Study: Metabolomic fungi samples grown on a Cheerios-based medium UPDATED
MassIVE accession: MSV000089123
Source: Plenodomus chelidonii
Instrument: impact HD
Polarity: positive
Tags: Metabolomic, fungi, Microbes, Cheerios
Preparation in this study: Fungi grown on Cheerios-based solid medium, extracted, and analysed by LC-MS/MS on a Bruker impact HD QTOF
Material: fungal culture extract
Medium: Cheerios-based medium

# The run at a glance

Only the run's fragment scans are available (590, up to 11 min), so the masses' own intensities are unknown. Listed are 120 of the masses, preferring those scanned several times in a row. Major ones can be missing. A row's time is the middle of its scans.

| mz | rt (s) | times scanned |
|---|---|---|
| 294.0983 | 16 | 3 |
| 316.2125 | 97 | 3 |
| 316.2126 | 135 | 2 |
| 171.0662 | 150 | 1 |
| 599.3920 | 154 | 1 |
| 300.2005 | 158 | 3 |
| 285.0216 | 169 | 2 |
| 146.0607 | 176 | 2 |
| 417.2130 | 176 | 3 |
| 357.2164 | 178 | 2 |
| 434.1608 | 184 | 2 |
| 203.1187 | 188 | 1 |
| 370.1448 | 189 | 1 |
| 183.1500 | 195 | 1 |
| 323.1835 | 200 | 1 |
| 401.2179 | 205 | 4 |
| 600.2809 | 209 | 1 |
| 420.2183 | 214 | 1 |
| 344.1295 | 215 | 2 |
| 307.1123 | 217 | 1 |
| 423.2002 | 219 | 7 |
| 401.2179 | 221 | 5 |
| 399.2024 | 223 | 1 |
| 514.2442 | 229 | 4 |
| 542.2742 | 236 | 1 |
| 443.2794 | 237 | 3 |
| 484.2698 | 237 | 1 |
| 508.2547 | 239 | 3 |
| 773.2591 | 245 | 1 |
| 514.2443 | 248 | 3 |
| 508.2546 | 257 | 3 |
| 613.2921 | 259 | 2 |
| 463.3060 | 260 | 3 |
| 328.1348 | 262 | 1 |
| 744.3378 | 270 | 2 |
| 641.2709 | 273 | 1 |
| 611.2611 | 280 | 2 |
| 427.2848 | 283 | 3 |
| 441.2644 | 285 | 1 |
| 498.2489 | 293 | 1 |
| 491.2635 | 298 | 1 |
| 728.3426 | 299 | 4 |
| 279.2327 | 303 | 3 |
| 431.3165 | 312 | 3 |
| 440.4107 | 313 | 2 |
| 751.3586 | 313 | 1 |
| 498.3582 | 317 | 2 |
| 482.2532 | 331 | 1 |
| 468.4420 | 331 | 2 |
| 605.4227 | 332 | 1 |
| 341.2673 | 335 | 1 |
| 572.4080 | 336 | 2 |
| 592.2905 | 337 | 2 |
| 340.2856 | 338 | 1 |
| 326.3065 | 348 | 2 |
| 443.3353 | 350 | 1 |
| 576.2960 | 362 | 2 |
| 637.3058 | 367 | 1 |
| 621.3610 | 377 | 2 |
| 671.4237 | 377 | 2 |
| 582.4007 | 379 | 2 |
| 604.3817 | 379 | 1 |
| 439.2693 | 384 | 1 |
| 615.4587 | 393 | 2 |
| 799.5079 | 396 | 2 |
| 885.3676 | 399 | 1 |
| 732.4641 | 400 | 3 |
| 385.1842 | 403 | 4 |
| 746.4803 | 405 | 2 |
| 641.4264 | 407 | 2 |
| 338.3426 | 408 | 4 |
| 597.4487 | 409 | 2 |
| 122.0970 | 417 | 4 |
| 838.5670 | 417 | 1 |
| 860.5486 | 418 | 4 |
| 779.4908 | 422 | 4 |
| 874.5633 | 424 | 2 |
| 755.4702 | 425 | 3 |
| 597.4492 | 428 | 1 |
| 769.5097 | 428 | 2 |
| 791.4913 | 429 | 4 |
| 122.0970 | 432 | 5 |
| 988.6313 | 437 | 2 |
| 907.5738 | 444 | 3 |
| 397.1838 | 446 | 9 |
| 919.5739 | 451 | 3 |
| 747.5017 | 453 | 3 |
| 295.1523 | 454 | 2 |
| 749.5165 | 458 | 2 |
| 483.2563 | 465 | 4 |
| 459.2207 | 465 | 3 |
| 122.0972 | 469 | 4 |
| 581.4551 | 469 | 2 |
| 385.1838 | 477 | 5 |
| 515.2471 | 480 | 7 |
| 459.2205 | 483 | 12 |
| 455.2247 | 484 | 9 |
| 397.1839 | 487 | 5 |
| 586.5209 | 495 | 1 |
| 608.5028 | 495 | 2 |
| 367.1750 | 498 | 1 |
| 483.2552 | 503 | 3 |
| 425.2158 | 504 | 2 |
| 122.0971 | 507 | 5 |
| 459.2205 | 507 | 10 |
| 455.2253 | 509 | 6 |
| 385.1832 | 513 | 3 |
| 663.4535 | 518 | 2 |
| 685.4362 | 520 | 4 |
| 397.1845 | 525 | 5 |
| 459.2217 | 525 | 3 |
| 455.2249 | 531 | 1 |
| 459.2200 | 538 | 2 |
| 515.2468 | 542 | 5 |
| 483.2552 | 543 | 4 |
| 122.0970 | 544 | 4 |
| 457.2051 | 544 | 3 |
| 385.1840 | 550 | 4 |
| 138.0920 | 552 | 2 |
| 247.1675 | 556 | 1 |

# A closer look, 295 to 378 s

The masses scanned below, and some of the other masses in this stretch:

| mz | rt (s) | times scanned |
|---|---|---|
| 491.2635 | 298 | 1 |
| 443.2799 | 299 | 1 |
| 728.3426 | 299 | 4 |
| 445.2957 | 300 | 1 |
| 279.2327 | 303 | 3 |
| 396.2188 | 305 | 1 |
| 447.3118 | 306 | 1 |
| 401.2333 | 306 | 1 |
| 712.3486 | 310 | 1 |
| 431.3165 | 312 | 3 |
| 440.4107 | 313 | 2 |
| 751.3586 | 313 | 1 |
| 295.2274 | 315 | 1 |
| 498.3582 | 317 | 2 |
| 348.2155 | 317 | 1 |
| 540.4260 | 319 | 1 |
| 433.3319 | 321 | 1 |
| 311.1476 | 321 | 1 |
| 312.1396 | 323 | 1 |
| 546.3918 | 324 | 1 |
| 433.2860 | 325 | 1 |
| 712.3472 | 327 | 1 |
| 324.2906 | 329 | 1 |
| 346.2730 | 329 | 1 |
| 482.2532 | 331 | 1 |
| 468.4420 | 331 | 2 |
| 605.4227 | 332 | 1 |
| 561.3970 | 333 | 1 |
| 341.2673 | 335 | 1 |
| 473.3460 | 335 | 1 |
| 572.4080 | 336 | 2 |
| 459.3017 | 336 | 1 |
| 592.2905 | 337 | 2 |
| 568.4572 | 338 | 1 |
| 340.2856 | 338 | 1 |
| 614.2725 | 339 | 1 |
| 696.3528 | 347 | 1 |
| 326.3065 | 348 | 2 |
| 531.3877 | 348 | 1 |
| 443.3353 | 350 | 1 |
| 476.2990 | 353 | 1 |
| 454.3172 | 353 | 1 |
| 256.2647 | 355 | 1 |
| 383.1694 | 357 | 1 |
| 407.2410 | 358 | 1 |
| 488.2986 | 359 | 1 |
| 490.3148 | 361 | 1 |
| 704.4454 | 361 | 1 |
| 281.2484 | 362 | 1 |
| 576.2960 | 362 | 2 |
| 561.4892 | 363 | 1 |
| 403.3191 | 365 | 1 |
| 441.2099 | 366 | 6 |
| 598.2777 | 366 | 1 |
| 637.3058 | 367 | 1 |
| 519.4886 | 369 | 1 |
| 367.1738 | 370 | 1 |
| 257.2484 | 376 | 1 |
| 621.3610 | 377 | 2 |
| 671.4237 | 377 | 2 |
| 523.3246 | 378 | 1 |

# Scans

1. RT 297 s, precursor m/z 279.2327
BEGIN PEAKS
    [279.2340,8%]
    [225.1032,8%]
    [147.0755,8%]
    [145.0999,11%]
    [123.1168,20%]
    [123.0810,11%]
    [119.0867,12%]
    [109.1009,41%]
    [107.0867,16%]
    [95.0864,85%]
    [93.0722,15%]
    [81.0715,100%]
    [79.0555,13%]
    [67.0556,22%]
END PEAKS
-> Ion formula C18H31O2+; adduct and structure open. This scan alone may not settle the call. Confidence 0.98.
Peak formulas, by exact mass: 279.2340 C18H31O2+ (precursor); 123.1168 C9H15+; 123.0810 C8H11O+; 119.0867 C9H11+; 109.1009 C8H13+; 107.0867 C8H11+; 95.0864 C7H11+; 79.0555 C6H7+; 67.0556 C5H7+

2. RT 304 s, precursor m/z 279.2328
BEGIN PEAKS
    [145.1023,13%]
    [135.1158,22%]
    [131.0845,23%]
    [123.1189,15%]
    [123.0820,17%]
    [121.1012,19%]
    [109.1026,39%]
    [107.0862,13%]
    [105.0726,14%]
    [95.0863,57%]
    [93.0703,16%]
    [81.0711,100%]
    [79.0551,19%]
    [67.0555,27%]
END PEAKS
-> Ion formula C18H31O2+; adduct and structure open. This scan alone may not settle the call. Confidence 0.98.
Peak formulas, by exact mass: 145.1023 C11H13+; 123.0820 C8H11O+; 121.1012 C9H13+; 109.1026 C8H13+; 107.0862 C8H11+; 95.0863 C7H11+; 93.0703 C7H9+; 81.0711 C6H9+; 79.0551 C6H7+; 67.0555 C5H7+

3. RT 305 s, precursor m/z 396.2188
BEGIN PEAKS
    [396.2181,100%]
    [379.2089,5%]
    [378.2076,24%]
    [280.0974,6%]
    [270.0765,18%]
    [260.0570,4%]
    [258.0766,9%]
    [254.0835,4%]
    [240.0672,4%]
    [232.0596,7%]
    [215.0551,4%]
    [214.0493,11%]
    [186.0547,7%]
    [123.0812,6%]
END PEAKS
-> Tentative composition C24H30NO4+. Confidence 0.78.
Peak formulas, by exact mass: 396.2181 C24H30NO4+ (precursor); 378.2076 C24H28NO3+ (loss of H2O); 280.0974 C17H14NO3+; 270.0765 C15H12NO4+; 258.0766 C14H12NO4+; 254.0835 C15H12NO3+; 240.0672 C14H10NO3+; 123.0812 C8H11O+

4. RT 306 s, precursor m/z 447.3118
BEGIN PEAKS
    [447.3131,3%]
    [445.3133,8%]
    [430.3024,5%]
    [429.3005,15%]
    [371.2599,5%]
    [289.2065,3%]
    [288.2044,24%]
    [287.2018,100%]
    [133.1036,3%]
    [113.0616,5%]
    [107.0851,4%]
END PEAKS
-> Ion C27H43O5+, likely [M+H]+ of C27H42O5; structure open. Confidence 0.79. Likely class: Steroids and steroid derivatives.
Peak formulas, by exact mass: 447.3131 C27H43O5+ (precursor); 429.3005 C27H41O4+ (loss of H2O); 371.2599 C24H35O3+ (loss of C3H8O2); 287.2018 C19H27O2+

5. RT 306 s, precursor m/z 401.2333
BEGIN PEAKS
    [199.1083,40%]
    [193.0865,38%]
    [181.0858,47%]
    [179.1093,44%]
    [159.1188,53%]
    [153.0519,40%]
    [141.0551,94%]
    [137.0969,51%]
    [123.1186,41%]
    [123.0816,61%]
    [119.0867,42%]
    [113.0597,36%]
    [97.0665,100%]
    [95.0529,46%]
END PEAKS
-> Ion formula C24H33O5+; adduct and structure open.

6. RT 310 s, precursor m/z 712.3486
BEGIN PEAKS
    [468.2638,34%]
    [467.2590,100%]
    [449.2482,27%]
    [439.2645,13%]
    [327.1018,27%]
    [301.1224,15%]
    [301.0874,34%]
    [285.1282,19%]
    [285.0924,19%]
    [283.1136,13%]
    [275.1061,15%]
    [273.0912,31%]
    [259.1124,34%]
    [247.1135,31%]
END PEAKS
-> Ranked ion formulas (unconfirmed): C35H55NO12P+, score 0.16. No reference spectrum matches.

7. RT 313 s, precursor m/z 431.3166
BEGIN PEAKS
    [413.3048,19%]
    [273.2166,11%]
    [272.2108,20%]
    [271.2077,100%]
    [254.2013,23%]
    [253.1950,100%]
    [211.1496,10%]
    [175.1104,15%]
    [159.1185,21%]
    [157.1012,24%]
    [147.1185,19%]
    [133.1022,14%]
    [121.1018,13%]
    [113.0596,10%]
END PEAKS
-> Ion C27H43O4+, likely [M+H]+ of C27H42O4; structure open. Confidence 0.79. Likely class: Steroids and steroid derivatives. This scan alone may not settle the call.
Chance of each structure for C27H42O4 [M+H]+: 5% Isonarthogenin, CC1C2C(CC3C4CC=C5CC(O)CCC5(C)C4CCC32C)OC12CCC(CO)CO2; 5% CC1C2C(CC3C4CCC5CC(O)CCC5(C)C4C=CC32C)OC12CCC(C)(O)CO2; 3% CC(C=O)CCC1(O)OC2CC3C4CC=C5CC(O)CCC5(C)C4CCC3(C)C2C1C; 3% Nuatigenin, CC1C2C(CC3C4CC=C5CC(O)CCC5(C)C4CCC32C)OC12CCC(C)(CO)O2; 3% CC(CCC1OC2CC3C4CC=C5CC(O)CCC5(C)C4CCC3(C)C2C1C)C(=O)O; 81% other
Peak formulas, by exact mass: 271.2077 C19H27O+; 211.1496 C16H19+; 159.1185 C12H15+; 157.1012 C12H13+; 147.1185 C11H15+; 133.1022 C10H13+; 121.1018 C9H13+; 113.0596 C6H9O2+

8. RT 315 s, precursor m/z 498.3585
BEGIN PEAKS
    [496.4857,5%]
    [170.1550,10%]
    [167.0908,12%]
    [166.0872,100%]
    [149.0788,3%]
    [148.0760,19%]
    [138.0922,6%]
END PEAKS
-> Small ions: 170.1550 C10H20NO+, 138.0922 C8H12NO+. Formula: undetermined. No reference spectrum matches.

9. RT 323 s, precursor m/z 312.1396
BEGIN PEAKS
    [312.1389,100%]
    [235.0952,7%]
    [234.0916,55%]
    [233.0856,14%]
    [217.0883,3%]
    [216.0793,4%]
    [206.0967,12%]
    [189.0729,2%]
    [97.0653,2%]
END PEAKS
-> Ion C22H18NO+, likely [M+H]+ of C22H17NO; structure open. Confidence 0.80.
Peak formulas, by exact mass: 312.1389 C22H18NO+ (precursor); 234.0916 C16H12NO+ (loss of C6H6); 233.0856 C16H11NO+•; 206.0967 C15H12N+

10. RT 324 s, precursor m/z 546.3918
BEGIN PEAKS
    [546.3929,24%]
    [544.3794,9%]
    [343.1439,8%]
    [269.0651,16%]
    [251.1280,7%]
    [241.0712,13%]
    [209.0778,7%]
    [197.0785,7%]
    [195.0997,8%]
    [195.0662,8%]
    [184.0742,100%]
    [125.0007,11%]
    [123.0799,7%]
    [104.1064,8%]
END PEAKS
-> Tentative composition C27H58NNaO6P+. Confidence 0.86. Likely class: Glycerophospholipids.

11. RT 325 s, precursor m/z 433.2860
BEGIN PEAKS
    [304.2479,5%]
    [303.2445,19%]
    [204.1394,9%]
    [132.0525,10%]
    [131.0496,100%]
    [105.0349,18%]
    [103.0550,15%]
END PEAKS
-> Tentative composition C28H37N2O2+. Confidence 0.84.
Peak formulas, by exact mass: 303.2445 C19H31N2O+; 204.1394 C13H18NO+; 131.0496 C9H7O+; 105.0349 C7H5O+; 103.0550 C8H7+

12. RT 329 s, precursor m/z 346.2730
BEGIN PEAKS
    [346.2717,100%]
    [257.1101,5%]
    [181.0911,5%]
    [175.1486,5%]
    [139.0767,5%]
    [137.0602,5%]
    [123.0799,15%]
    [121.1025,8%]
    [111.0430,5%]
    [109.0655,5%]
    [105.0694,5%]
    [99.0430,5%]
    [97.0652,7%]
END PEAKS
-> Ion formula C20H37NNaO2+; adduct and structure open. Another ion of the same compound would help confirm this. Confidence 0.98.
Peak formulas, by exact mass: 346.2717 C20H37NNaO2+ (precursor); 175.1486 C13H19+; 139.0767 C8H11O2+; 121.1025 C9H13+; 111.0430 C4H8NaO2+; 109.0655 C7H9O+; 99.0430 C3H8NaO2+; 97.0652 C6H9O+

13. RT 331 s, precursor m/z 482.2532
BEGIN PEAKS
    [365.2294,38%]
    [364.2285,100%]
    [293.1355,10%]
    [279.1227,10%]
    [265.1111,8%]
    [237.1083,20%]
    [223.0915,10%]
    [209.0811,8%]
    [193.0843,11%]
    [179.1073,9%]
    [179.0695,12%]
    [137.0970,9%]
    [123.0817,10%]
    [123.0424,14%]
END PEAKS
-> Small ions: 137.0970 C9H13O+, 123.0817 C8H11O+. Formula: undetermined. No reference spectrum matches.

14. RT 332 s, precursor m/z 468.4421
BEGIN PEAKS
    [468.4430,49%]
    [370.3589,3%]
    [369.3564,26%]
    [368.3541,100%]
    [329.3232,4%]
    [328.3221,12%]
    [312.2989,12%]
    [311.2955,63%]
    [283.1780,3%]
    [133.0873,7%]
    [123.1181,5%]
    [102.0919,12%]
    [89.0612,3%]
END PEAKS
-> Tentatively CCCCCCCCCCCCCCCCCC(=O)OCCN1C(C)(C)CC(O)CC1(C)C or a related isomer (C29H57NO3, [M+H]+). Confidence 0.61. Likely class: Fatty Acyls.
Peak formulas, by exact mass: 468.4430 C29H58NO3+ (precursor); 368.3541 C23H46NO2+; 328.3221 C20H42NO2+; 311.2955 C20H39O2+; 123.1181 C9H15+; 102.0919 C5H12NO+

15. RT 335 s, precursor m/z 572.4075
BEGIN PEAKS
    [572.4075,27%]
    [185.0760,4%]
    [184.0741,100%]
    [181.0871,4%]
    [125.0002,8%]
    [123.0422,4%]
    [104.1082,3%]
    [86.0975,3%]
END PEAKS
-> A weak lead: LPC 23:2 or its isomer PC O-23:2, C31H60NO7P, [M+H-H2O]+. Confidence 0.57.
Peak formulas, by exact mass: 572.4075 C31H59NO6P+ (precursor); 184.0741 C5H15NO4P+; 125.0002 C2H6O4P+

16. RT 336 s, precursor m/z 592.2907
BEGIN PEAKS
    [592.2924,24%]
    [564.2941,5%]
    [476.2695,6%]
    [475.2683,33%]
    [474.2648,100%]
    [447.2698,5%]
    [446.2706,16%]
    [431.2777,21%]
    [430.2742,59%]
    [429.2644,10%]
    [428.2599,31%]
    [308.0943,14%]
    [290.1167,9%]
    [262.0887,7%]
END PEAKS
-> Ranked ion formulas (unconfirmed): C27H47NO11P+, score 0.35; C32H43NNaO8+, score 0.08. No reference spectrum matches.

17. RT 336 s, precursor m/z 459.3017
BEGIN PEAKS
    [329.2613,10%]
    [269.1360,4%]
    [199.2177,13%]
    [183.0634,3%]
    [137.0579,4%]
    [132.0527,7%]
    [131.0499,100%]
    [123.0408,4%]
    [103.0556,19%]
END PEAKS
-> Tentative composition C30H39N2O2+. Confidence 0.69.
Peak formulas, by exact mass: 329.2613 C21H33N2O+; 199.2177 C12H27N2+; 131.0499 C9H7O+; 103.0556 C8H7+

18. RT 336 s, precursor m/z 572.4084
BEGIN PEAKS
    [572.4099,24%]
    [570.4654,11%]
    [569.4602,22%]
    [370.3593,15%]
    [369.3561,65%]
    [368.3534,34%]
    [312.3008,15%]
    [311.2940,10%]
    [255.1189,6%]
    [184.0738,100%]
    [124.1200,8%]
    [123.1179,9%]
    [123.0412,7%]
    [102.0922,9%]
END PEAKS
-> Tentative composition C31H59NO6P+. Confidence 0.79.
Peak formulas, by exact mass: 572.4099 C31H59NO6P+ (precursor); 368.3534 C23H46NO2+; 184.0738 C5H15NO4P+; 123.1179 C9H15+; 102.0922 C5H12NO+

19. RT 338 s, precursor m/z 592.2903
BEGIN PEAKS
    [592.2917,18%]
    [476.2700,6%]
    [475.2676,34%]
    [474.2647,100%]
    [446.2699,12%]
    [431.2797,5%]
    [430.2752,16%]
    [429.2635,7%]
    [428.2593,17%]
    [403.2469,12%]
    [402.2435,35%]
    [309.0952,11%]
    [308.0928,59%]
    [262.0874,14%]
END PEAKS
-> Ranked ion formulas (unconfirmed): C27H47NO11P+, score 0.38. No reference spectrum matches.

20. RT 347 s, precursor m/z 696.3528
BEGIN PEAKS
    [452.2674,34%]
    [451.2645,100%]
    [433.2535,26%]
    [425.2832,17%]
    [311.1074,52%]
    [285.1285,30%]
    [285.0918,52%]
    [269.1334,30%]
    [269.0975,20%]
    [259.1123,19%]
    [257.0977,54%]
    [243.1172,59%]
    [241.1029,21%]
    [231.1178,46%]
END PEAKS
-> Formula: undetermined. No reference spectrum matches.

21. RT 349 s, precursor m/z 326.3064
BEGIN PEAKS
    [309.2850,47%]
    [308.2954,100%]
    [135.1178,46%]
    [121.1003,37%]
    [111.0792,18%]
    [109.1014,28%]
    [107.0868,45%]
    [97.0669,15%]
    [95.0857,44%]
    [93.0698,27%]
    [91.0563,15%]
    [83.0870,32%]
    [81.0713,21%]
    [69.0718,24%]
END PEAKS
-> A weak lead: NAE 18:1, C20H39NO2, [M+H]+. Confidence 0.92.
Peak formulas, by exact mass: 308.2954 C20H38NO+ (loss of H2O); 135.1178 C10H15+; 109.1014 C8H13+; 107.0868 C8H11+; 95.0857 C7H11+; 93.0698 C7H9+; 83.0870 C6H11+

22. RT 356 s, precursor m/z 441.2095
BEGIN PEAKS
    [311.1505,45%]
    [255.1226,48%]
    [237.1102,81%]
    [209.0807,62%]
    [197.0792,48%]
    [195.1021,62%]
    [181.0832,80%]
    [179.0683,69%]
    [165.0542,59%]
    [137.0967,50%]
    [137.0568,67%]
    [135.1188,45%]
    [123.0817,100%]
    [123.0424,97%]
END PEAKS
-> Ion C20H34NaO9+, likely [M+Na]+ of C20H34O9; structure open. This scan alone may not settle the call. Confidence 0.71.
Peak formulas, by exact mass: 311.1505 C16H23O6+; 255.1226 C11H20NaO5+; 237.1102 C11H18NaO4+; 197.0792 C8H14NaO4+; 195.1021 C11H15O3+; 179.0683 C8H12NaO3+; 137.0967 C9H13O+; 123.0817 C8H11O+

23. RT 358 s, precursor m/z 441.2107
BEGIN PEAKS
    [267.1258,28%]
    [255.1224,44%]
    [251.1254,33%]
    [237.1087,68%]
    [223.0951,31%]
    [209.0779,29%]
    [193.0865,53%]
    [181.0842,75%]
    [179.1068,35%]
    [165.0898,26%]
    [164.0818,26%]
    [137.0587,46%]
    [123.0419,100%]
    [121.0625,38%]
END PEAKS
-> Ion C20H34NaO9+, likely [M+Na]+ of C20H34O9; structure open. This scan alone may not settle the call. Confidence 0.74.
Peak formulas, by exact mass: 255.1224 C11H20NaO5+; 223.0951 C10H16NaO4+; 193.0865 C11H13O3+; 181.0842 C8H14NaO3+; 179.1068 C11H15O2+; 165.0898 C8H14NaO2+; 121.0625 C6H10NaO+

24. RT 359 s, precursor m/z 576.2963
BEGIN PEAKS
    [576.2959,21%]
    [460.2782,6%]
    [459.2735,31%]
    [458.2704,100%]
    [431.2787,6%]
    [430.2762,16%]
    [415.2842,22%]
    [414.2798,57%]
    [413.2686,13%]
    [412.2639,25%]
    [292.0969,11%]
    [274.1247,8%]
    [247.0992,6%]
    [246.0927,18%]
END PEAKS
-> Ranked ion formulas (unconfirmed): C26H46N3O9S+, score 0.21. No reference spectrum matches.

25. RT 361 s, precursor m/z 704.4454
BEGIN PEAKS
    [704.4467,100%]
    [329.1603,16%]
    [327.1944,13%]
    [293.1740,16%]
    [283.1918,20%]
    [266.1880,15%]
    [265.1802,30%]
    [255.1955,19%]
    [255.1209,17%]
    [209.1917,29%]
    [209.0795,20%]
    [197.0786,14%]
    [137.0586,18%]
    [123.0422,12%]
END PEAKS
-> Tentative composition C36H63N3NaO9+. This scan alone may not settle the call. Confidence 0.69.
Chance of each structure for C36H63N3O9 [M+Na]+: 14% Enniatin A, CCC(C)C1C(=O)OC(C(C)C)C(=O)N(C)C(C(C)CC)C(=O)OC(C(C)C)C(=O)N(C)C(C(C)CC)C(=O)OC(C(C)C)C(=O)N1C; 7% CCC(C)C1OC(=O)C(C(C)C)N(C)C(=O)C(C(C)CC)OC(=O)C(C(C)C)N(C)C(=O)C(C(C)CC)OC(=O)C(C(C)C)N(C)C1=O; 4% Enniatin C, CC(C)CC1C(=O)OC(C(C)C)C(=O)N(C)C(CC(C)C)C(=O)OC(C(C)C)C(=O)N(C)C(CC(C)C)C(=O)OC(C(C)C)C(=O)N1C; 75% other
Peak formulas, by exact mass: 704.4467 C36H63N3NaO9+ (precursor); 293.1740 C15H26NaO4+; 283.1918 C16H27O4+; 266.1880 C14H24N3O2+; 209.1917 C14H25O+

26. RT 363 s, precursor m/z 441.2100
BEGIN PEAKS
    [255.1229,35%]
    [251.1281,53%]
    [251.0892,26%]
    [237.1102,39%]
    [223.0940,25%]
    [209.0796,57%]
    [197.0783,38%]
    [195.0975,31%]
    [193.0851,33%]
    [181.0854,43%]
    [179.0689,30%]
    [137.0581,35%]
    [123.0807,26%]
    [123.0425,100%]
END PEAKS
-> Tentative composition C20H34NaO9+. This scan alone may not settle the call. Confidence 0.74.
Peak formulas, by exact mass: 251.1281 C14H19O4+; 251.0892 C11H16NaO5+; 237.1102 C11H18NaO4+; 193.0851 C9H14NaO3+; 181.0854 C8H14NaO3+; 179.0689 C8H12NaO3+; 123.0807 C8H11O+

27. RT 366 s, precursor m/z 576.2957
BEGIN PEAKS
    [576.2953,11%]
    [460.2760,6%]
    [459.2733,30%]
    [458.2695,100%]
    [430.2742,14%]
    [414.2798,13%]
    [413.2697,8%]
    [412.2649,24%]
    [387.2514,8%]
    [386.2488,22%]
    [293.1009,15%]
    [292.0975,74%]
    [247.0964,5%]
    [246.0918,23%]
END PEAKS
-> Ranked ion formulas (unconfirmed): C26H46N3O9S+, score 0.13; C32H43NNaO7+, score 0.11. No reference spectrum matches.

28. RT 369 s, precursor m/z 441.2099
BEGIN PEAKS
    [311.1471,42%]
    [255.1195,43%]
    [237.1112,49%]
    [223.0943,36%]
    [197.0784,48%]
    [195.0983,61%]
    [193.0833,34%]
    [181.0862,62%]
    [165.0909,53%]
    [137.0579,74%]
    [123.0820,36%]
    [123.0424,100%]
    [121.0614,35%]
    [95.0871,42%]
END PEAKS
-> Ion C20H34NaO9+, likely [M+Na]+ of C20H34O9; structure open. This scan alone may not settle the call. Confidence 0.78.
Peak formulas, by exact mass: 311.1471 C14H24NaO6+; 237.1112 C11H18NaO4+; 223.0943 C10H16NaO4+; 181.0862 C10H13O3+; 165.0909 C10H13O2+; 123.0820 C8H11O+

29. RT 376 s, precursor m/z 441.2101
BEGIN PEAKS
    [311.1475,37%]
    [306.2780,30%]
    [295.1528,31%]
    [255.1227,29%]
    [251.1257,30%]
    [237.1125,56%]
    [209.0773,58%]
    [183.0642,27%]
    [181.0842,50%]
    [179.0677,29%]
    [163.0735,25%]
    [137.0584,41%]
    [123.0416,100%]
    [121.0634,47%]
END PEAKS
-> Ion C20H34NaO9+, likely [M+Na]+ of C20H34O9; structure open. This scan alone may not settle the call. Confidence 0.78.
Peak formulas, by exact mass: 311.1475 C14H24NaO6+; 295.1528 C14H24NaO5+; 255.1227 C11H20NaO5+; 251.1257 C12H20NaO4+; 237.1125 C13H17O4+; 183.0642 C7H12NaO4+; 181.0842 C8H14NaO3+; 163.0735 C8H12NaO2+; 121.0634 C6H10NaO+

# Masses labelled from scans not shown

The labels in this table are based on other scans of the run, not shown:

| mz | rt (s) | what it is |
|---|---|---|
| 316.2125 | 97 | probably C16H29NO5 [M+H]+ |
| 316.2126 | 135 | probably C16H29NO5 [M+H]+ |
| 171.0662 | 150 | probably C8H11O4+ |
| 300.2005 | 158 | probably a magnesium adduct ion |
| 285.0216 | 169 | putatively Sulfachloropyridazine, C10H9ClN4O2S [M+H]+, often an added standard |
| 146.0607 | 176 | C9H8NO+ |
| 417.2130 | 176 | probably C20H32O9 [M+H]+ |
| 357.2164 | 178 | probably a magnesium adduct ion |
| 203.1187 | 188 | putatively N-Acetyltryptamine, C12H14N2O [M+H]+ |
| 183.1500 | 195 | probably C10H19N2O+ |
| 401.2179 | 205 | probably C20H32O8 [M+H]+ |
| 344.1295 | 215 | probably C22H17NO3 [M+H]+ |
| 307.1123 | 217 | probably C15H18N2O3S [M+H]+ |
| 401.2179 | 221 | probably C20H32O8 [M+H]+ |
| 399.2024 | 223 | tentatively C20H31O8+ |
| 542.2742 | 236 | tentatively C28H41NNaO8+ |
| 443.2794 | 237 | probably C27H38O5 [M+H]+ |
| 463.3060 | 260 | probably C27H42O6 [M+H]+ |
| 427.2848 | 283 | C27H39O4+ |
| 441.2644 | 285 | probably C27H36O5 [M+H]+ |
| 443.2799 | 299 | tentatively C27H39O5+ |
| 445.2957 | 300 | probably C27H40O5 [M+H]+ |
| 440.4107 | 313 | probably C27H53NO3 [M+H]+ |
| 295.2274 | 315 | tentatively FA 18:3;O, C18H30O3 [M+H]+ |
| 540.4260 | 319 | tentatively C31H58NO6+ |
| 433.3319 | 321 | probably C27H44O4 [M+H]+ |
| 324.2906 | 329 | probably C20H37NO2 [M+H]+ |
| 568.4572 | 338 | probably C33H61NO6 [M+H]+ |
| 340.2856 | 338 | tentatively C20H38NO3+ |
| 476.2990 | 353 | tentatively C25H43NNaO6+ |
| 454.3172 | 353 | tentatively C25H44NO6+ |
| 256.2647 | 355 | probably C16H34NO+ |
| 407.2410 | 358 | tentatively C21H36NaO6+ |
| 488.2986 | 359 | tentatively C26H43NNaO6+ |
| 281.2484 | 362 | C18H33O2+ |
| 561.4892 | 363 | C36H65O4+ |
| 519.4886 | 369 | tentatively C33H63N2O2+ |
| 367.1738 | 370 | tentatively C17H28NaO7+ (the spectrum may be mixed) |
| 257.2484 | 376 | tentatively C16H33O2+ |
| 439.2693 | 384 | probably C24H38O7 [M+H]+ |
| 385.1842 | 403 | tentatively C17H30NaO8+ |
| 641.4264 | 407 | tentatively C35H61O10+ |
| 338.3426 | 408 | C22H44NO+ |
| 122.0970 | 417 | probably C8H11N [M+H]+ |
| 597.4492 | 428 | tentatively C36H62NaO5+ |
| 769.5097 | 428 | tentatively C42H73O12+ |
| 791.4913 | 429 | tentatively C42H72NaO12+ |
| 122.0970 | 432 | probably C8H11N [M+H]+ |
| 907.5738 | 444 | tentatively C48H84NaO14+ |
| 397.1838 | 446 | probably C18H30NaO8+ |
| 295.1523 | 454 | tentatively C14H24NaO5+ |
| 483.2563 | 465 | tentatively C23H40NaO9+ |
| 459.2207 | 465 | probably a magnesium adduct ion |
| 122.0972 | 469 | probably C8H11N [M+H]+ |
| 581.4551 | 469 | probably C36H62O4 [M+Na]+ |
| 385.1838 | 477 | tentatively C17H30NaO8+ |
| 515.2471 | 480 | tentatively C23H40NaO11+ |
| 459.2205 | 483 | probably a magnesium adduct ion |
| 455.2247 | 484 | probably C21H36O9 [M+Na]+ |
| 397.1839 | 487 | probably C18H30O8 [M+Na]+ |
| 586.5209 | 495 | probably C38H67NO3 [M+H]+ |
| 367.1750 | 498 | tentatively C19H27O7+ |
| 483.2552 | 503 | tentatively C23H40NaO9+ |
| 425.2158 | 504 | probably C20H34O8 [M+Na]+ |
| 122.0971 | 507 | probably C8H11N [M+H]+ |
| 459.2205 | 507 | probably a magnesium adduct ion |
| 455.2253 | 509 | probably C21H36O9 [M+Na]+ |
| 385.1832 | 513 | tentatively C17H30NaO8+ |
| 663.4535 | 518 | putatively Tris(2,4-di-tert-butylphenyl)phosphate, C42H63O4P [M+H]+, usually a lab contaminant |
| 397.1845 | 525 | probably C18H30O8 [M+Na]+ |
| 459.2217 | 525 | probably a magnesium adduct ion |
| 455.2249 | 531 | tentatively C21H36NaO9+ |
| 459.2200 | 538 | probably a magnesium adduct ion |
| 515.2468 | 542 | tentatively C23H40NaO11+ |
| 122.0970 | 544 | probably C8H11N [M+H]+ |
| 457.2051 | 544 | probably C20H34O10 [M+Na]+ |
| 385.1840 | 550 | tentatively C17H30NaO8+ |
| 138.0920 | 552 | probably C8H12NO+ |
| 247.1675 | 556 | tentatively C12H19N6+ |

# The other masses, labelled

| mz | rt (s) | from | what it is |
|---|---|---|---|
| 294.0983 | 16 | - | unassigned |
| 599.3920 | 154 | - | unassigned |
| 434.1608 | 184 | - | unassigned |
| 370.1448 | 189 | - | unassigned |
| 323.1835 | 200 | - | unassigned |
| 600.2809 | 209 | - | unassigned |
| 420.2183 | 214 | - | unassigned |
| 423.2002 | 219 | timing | probably [M+Na]+ of the molecule that gives 401.2179 (C20H32O8) |
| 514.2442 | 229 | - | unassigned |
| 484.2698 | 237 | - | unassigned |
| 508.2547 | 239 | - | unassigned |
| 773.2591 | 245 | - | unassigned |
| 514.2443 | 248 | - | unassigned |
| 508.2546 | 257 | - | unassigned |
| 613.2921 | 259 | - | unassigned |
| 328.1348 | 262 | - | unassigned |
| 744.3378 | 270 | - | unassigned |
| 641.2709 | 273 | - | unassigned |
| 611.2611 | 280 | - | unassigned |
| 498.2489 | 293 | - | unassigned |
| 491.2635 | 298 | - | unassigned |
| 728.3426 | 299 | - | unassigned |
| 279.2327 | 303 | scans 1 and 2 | probably C18H31O2+ |
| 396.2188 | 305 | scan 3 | tentatively C24H30NO4+ |
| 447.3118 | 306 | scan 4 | probably C27H42O5 [M+H]+ |
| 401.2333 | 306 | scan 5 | probably C24H33O5+ |
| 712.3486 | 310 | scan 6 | unassigned |
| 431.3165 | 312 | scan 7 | probably C27H42O4 [M+H]+ |
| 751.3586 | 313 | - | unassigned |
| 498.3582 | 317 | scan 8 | unassigned |
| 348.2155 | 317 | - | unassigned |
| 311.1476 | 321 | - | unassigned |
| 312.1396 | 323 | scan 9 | probably C22H17NO [M+H]+ |
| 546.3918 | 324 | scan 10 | tentatively C27H58NNaO6P+ |
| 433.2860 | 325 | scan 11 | tentatively C28H37N2O2+ |
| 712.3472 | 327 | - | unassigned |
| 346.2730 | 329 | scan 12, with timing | probably [M+Na]+ of the molecule that gives 324.2906 (C20H37NO2) |
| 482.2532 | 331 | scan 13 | unassigned |
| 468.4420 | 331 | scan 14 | tentatively CCCCCCCCCCCCCCCCCC(=O)OCCN1C(C)(C)CC(O)CC1(C)C or an isomer, C29H57NO3 [M+H]+, usually a lab contaminant |
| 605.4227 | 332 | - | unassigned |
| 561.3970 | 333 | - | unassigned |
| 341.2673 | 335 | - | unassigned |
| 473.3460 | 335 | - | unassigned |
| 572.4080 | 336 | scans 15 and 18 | tentatively LPC 23:2 or its isomer PC O-23:2, C31H60NO7P [M+H-H2O]+ |
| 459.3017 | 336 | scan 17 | tentatively C30H39N2O2+ |
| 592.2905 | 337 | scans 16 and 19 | unassigned |
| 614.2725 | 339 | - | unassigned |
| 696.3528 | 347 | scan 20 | unassigned |
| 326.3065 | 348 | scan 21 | tentatively NAE 18:1, C20H39NO2 [M+H]+, usually a lab contaminant |
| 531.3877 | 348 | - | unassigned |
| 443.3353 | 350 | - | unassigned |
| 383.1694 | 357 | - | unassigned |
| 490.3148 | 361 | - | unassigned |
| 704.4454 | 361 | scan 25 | tentatively C36H63N3NaO9+ |
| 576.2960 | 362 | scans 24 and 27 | unassigned |
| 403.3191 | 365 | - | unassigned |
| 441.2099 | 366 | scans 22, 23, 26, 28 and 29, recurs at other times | probably C20H34O9 [M+Na]+ (perhaps background, or a peak's tail) |
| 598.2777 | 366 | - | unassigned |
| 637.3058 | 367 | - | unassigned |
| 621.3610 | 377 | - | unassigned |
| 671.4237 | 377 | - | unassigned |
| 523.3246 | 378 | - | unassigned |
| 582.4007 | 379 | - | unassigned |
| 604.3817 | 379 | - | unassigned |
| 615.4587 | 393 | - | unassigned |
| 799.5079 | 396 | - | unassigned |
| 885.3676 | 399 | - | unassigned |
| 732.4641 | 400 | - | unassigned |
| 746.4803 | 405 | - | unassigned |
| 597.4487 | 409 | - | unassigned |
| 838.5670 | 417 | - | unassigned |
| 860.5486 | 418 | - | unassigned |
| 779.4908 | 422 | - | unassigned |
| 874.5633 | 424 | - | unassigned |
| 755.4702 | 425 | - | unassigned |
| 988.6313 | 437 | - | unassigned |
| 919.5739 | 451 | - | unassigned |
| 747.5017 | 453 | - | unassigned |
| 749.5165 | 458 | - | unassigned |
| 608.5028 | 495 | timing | probably [M+Na]+ of the molecule that gives 586.5209 (C38H67NO3) |
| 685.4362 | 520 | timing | probably [M+Na]+ of the molecule that gives 663.4535 (putatively Tris(2,4-di-tert-butylphenyl)phosphate), usually a lab contaminant |
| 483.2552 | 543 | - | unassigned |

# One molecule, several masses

- At 221 s, 2 masses probably come from one molecule, C20H32O8: 401.2179 [M+H]+ and 423.2002 [M+Na]+.
- At 329 s, 2 masses probably come from one molecule, C20H37NO2: 324.2906 [M+H]+ and 346.2730 [M+Na]+.
- At 495 s, 2 masses probably come from one molecule, C38H67NO3: 586.5209 [M+H]+ and 608.5028 [M+Na]+.
- At 518 s, 2 masses probably come from one molecule, putatively Tris(2,4-di-tert-butylphenyl)phosphate (C42H63O4P), usually a lab contaminant: 663.4535 [M+H]+ and 685.4362 [M+Na]+.